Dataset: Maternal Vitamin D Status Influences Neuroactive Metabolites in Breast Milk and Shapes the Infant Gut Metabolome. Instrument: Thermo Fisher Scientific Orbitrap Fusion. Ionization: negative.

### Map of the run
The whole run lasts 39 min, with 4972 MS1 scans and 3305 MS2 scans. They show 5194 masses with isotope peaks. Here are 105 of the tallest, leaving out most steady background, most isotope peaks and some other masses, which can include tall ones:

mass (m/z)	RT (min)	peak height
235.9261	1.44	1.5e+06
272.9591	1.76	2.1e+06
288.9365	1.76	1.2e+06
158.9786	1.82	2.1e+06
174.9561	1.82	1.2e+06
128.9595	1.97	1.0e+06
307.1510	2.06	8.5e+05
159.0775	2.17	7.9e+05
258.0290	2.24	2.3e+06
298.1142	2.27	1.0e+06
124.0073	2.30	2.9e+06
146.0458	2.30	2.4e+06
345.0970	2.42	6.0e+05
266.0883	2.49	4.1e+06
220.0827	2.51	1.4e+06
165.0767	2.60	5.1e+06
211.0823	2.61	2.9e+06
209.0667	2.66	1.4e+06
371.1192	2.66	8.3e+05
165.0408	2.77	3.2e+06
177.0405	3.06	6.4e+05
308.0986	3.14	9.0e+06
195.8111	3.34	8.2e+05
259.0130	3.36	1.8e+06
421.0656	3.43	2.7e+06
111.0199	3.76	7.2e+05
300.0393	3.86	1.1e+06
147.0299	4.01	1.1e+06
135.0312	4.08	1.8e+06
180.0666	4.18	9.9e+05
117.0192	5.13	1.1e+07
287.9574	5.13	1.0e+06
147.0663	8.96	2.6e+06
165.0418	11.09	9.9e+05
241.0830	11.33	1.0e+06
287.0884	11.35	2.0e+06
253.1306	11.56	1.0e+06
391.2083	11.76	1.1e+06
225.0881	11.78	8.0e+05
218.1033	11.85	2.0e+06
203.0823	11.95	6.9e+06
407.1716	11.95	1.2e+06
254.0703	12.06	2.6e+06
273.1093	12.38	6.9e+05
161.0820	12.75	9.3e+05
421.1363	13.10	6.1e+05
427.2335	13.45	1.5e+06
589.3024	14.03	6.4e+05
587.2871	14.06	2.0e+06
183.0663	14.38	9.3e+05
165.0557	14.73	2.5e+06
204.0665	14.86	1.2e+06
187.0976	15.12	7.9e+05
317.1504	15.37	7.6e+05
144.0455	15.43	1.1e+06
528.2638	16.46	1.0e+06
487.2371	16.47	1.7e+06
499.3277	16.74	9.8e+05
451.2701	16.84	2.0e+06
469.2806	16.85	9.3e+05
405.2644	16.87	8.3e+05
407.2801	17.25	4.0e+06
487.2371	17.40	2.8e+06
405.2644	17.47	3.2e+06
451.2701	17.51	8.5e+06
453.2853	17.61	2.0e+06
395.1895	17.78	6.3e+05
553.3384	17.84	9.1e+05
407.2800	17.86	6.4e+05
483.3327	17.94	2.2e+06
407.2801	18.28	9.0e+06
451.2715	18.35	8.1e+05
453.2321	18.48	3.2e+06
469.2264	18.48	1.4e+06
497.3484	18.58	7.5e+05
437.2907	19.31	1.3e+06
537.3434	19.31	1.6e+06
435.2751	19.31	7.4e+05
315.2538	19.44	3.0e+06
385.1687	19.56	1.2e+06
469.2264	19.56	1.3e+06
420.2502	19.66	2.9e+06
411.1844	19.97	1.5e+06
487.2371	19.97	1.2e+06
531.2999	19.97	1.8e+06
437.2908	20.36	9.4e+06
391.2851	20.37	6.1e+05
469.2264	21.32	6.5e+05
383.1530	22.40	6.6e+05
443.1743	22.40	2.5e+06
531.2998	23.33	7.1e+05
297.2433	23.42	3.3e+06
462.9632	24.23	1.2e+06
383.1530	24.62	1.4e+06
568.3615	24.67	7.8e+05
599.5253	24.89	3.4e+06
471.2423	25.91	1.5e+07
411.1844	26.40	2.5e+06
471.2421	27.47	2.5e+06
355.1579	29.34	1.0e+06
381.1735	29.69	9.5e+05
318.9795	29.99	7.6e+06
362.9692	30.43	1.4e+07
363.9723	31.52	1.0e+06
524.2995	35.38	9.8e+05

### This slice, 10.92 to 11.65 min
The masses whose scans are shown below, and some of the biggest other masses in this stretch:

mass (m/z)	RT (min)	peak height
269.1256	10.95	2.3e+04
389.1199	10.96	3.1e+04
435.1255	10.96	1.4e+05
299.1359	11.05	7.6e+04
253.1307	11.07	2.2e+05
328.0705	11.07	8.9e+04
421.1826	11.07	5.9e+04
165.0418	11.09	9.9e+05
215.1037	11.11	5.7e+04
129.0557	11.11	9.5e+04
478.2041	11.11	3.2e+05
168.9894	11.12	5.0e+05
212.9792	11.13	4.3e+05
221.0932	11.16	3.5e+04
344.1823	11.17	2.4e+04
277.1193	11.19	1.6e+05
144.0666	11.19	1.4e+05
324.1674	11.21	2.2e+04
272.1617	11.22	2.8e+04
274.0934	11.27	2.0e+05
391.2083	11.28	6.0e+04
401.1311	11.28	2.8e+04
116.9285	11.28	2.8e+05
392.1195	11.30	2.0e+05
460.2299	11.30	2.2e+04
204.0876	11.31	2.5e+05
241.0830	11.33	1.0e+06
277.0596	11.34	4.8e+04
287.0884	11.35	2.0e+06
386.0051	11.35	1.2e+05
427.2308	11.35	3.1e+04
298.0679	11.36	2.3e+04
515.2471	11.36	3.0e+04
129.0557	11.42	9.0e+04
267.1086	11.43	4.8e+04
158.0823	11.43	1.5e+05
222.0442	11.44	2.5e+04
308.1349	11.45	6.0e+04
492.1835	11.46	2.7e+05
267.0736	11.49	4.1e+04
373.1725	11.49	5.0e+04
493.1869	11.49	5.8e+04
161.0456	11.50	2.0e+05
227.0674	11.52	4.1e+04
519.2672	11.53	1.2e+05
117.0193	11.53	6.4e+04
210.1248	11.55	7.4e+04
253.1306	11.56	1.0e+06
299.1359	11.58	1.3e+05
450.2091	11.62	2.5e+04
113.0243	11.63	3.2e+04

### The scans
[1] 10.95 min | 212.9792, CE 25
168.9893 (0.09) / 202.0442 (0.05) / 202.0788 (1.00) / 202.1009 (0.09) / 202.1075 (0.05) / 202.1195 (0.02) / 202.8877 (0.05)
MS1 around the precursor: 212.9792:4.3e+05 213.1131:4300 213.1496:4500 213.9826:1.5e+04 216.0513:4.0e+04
The ion is C4F7O2-. Some main peaks are unassigned, so the spectrum may be mixed.

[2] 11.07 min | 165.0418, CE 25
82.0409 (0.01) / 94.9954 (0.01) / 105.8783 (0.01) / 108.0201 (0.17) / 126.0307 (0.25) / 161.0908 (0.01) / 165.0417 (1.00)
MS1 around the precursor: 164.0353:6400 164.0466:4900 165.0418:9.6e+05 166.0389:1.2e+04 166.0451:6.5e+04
Formula C6H6N4O2 ([M-H]-), rings plus double bonds: 6. No structure assigned.
Peak assignments:
108.0201 C4H2N3O- (loss of C2H3NO)
126.0307 C4H4N3O2- (loss of C2HN)
165.0417 precursor

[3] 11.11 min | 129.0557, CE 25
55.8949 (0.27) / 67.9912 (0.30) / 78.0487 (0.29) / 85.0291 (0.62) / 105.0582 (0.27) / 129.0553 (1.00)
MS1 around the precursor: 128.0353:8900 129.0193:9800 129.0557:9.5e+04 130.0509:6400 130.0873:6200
Ion C6H9O3-, likely [M-H]- of C6H10O3; structure open. Confidence 0.78.
Peak assignments:
67.9912 C3O2-•
85.0291 C4H5O2- (loss of C2H4O)
129.0553 precursor
Possible structures for C6H10O3 [M-H]- (probability):
2-Oxohexanoic acid, CCCCC(=O)C(=O)O: 34%
4-hydroxy-2-methylidenepentanoic acid, C=C(CC(C)O)C(=O)O: 4%
something else: 62%

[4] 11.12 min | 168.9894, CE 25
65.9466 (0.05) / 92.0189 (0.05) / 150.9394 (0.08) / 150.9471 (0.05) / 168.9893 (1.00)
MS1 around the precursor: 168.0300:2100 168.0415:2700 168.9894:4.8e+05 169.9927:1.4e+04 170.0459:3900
Reads as inorganic or metal-containing ion. Confidence 0.65.

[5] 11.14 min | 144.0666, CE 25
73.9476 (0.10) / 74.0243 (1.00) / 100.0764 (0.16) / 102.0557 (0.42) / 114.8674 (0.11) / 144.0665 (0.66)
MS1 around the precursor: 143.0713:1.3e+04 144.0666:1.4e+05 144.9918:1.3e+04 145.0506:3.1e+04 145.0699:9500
Ion C6H10NO3-, likely [M-H]- of C6H11NO3; structure open. Confidence 0.98. Class: Carboxylic acids and derivatives.
Peak assignments:
74.0243 C2H4NO2- (loss of C4H6O)
100.0764 C5H10NO- (loss of CO2)
102.0557 C4H8NO2- (loss of C2H2O)
144.0665 precursor
Possible structures for C6H11NO3 [M-H]- (probability):
N-Isobutyrylglycine, CC(C)C(=O)NCC(=O)O: 16%
N-butyrylglycine, CCCC(=O)NCC(=O)O: 10%
something else: 74%

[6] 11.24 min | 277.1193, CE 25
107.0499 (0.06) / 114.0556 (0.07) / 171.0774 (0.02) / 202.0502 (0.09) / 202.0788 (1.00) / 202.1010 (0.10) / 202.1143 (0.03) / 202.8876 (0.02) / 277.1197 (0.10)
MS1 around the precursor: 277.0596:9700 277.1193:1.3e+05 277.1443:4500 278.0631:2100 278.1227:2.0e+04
Unassigned.

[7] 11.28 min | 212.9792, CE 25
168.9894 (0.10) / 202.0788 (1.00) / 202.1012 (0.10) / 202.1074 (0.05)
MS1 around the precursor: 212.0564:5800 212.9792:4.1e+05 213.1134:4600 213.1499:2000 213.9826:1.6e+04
The ion is C4F7O2-. Some main peaks are unassigned, so the spectrum may be mixed.

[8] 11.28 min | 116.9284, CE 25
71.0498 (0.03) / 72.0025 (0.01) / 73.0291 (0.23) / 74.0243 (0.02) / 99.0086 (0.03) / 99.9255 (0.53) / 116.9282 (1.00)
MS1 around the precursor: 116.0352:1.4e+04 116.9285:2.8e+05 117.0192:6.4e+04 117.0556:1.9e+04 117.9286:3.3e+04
No annotation.

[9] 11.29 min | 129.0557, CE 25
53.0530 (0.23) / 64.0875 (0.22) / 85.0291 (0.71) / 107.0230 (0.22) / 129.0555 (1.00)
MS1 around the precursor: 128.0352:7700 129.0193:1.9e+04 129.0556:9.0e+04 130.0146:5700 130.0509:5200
Ion C6H9O3-, likely [M-H]- of C6H10O3; structure open. Confidence 0.85.
Peak assignments:
85.0291 C4H5O2- (loss of C2H4O)
129.0555 precursor
Possible structures for C6H10O3 [M-H]- (probability):
2-Oxohexanoic acid, CCCCC(=O)C(=O)O: 34%
4-methyl-2-oxopentanoic acid, CC(C)CC(=O)C(=O)O: 5%
something else: 61%

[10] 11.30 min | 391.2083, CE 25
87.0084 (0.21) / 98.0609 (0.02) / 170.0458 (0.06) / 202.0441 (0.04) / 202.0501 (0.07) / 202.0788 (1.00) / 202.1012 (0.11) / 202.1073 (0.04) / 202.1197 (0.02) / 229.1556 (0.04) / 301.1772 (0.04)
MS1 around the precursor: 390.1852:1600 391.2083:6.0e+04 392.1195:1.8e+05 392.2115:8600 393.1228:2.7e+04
No annotation.

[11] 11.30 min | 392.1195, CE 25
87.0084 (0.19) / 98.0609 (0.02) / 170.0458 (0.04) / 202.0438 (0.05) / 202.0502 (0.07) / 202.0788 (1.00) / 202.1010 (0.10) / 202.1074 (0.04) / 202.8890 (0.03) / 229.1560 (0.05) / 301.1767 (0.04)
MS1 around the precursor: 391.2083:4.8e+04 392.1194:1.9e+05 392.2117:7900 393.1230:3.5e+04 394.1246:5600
Formula candidates: C16H21ClF2N3O4-, score 0.51. The first would be C16H22ClF2N3O4 as [M-H]-. Under C16H21ClF2N3O4-: assigned ions: 229.1560 C11H21N2O3-, 202.0502 C11H8NO3-, 87.0084 C3H3O3-.

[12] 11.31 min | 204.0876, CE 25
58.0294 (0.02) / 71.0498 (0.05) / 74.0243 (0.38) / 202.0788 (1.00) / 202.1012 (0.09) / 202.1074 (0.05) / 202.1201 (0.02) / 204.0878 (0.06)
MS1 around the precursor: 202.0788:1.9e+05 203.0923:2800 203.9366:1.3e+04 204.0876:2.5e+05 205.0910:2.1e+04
Tentative composition C8H14NO5-. Some main peaks are unassigned, so the spectrum may be mixed.

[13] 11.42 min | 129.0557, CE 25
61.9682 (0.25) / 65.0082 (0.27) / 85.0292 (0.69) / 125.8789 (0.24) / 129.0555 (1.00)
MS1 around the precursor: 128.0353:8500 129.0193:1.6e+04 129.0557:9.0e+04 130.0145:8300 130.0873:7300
Ion C6H9O3-, likely [M-H]- of C6H10O3; structure open.

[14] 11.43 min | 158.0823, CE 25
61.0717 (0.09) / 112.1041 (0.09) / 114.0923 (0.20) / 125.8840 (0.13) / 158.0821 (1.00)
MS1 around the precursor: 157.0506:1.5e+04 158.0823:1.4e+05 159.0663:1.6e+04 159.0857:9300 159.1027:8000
Ion C7H12NO3-, likely [M-H]- of C7H13NO3; structure open.

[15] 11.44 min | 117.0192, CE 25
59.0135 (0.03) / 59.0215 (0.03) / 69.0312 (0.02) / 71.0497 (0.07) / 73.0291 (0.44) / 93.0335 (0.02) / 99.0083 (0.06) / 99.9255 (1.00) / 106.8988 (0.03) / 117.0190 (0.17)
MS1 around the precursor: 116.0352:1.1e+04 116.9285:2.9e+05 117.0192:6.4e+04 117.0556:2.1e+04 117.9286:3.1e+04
Ion C4H5O4-, likely [M-H]- of C4H6O4; structure open. The spectrum may be mixed.

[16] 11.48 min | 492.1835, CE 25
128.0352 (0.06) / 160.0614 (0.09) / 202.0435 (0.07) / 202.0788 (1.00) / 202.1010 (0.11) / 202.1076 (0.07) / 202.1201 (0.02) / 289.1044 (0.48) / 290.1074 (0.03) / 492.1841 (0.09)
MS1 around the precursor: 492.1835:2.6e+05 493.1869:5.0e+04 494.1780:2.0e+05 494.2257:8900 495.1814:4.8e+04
Precursor loses C8H13NO5 to 289.1044.

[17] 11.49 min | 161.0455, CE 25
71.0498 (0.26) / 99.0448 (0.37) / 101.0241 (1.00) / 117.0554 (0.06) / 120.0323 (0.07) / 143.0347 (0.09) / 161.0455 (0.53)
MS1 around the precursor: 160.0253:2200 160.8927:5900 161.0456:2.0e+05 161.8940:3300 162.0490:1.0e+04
The ion is C6H9O5-. Confidence 1.00.
Peak assignments:
71.0498 C4H7O- (loss of C2H2O4)
99.0448 C5H7O2- (loss of CH2O3)
101.0241 C4H5O3- (loss of C2H4O2)
117.0554 C5H9O3- (loss of CO2)
143.0347 C6H7O4- (loss of H2O)
161.0455 precursor

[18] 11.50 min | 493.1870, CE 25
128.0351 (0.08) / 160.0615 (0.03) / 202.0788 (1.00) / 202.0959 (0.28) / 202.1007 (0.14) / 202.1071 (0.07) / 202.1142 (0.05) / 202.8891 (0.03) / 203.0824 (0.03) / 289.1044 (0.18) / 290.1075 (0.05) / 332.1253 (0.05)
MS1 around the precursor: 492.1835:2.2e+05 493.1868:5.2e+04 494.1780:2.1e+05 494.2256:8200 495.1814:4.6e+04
No annotation.

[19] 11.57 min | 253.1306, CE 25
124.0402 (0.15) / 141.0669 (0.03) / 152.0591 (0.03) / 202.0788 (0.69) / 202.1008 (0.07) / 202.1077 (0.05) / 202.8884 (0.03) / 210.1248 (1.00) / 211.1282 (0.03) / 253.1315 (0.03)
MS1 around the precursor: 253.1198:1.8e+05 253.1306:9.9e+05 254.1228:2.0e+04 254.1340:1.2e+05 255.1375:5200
Precursor loses HNCO to 210.1248.

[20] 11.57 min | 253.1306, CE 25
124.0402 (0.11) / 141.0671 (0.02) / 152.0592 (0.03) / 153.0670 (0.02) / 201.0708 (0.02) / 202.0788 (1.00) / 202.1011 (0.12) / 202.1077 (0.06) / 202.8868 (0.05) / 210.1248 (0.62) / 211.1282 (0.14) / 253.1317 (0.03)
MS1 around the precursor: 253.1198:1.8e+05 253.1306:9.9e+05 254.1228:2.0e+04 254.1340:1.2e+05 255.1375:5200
Precursor loses HNCO to 210.1248.

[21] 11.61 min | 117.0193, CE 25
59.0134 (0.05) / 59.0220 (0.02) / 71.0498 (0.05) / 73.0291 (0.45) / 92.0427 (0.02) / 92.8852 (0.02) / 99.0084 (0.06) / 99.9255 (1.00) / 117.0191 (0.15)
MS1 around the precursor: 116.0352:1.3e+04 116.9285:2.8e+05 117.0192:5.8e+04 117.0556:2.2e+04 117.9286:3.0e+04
Ion C4H5O4-, likely [M-H]- of C4H6O4; structure open. The spectrum may be mixed.

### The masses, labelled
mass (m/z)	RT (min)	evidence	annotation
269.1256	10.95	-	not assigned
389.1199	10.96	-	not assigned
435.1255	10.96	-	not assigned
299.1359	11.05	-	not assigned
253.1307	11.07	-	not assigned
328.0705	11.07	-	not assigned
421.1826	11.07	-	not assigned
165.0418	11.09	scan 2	probably C6H6N4O2 [M-H]-
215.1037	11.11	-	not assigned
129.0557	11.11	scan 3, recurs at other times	probably C6H10O3 [M-H]- (perhaps background, or a peak's tail)
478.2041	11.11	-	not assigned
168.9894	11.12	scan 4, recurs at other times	probably an inorganic or metal-containing ion (perhaps background, or a peak's tail)
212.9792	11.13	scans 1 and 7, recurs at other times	probably C4F7O2- (the spectrum may be mixed) (perhaps background, or a peak's tail)
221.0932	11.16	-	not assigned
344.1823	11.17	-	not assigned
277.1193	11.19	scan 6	not assigned
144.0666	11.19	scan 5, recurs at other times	probably C6H11NO3 [M-H]- (perhaps background, or a peak's tail)
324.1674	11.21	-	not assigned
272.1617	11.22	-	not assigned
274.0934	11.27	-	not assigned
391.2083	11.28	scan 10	not assigned
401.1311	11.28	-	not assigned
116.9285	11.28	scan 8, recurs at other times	not assigned (perhaps background, or a peak's tail)
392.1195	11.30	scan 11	not assigned
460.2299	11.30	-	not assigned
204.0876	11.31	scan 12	tentatively C8H14NO5- (the spectrum may be mixed)
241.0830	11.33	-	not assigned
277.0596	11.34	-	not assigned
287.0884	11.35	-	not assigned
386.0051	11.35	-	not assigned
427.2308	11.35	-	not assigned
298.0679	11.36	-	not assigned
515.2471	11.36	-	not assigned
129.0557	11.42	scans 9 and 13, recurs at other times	probably C6H10O3 [M-H]- (perhaps background, or a peak's tail)
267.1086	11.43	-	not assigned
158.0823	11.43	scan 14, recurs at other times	probably C7H13NO3 [M-H]- (perhaps background, or a peak's tail)
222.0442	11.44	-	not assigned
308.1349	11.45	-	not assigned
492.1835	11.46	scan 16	not assigned
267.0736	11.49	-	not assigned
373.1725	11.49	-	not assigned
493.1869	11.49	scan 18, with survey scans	probably an isotope peak of 492.1835
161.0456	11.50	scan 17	C6H9O5-
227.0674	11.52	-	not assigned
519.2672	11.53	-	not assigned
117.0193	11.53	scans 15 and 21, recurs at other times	probably C4H6O4 [M-H]- (the spectrum may be mixed) (perhaps background, or a peak's tail)
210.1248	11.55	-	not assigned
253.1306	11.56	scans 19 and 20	not assigned
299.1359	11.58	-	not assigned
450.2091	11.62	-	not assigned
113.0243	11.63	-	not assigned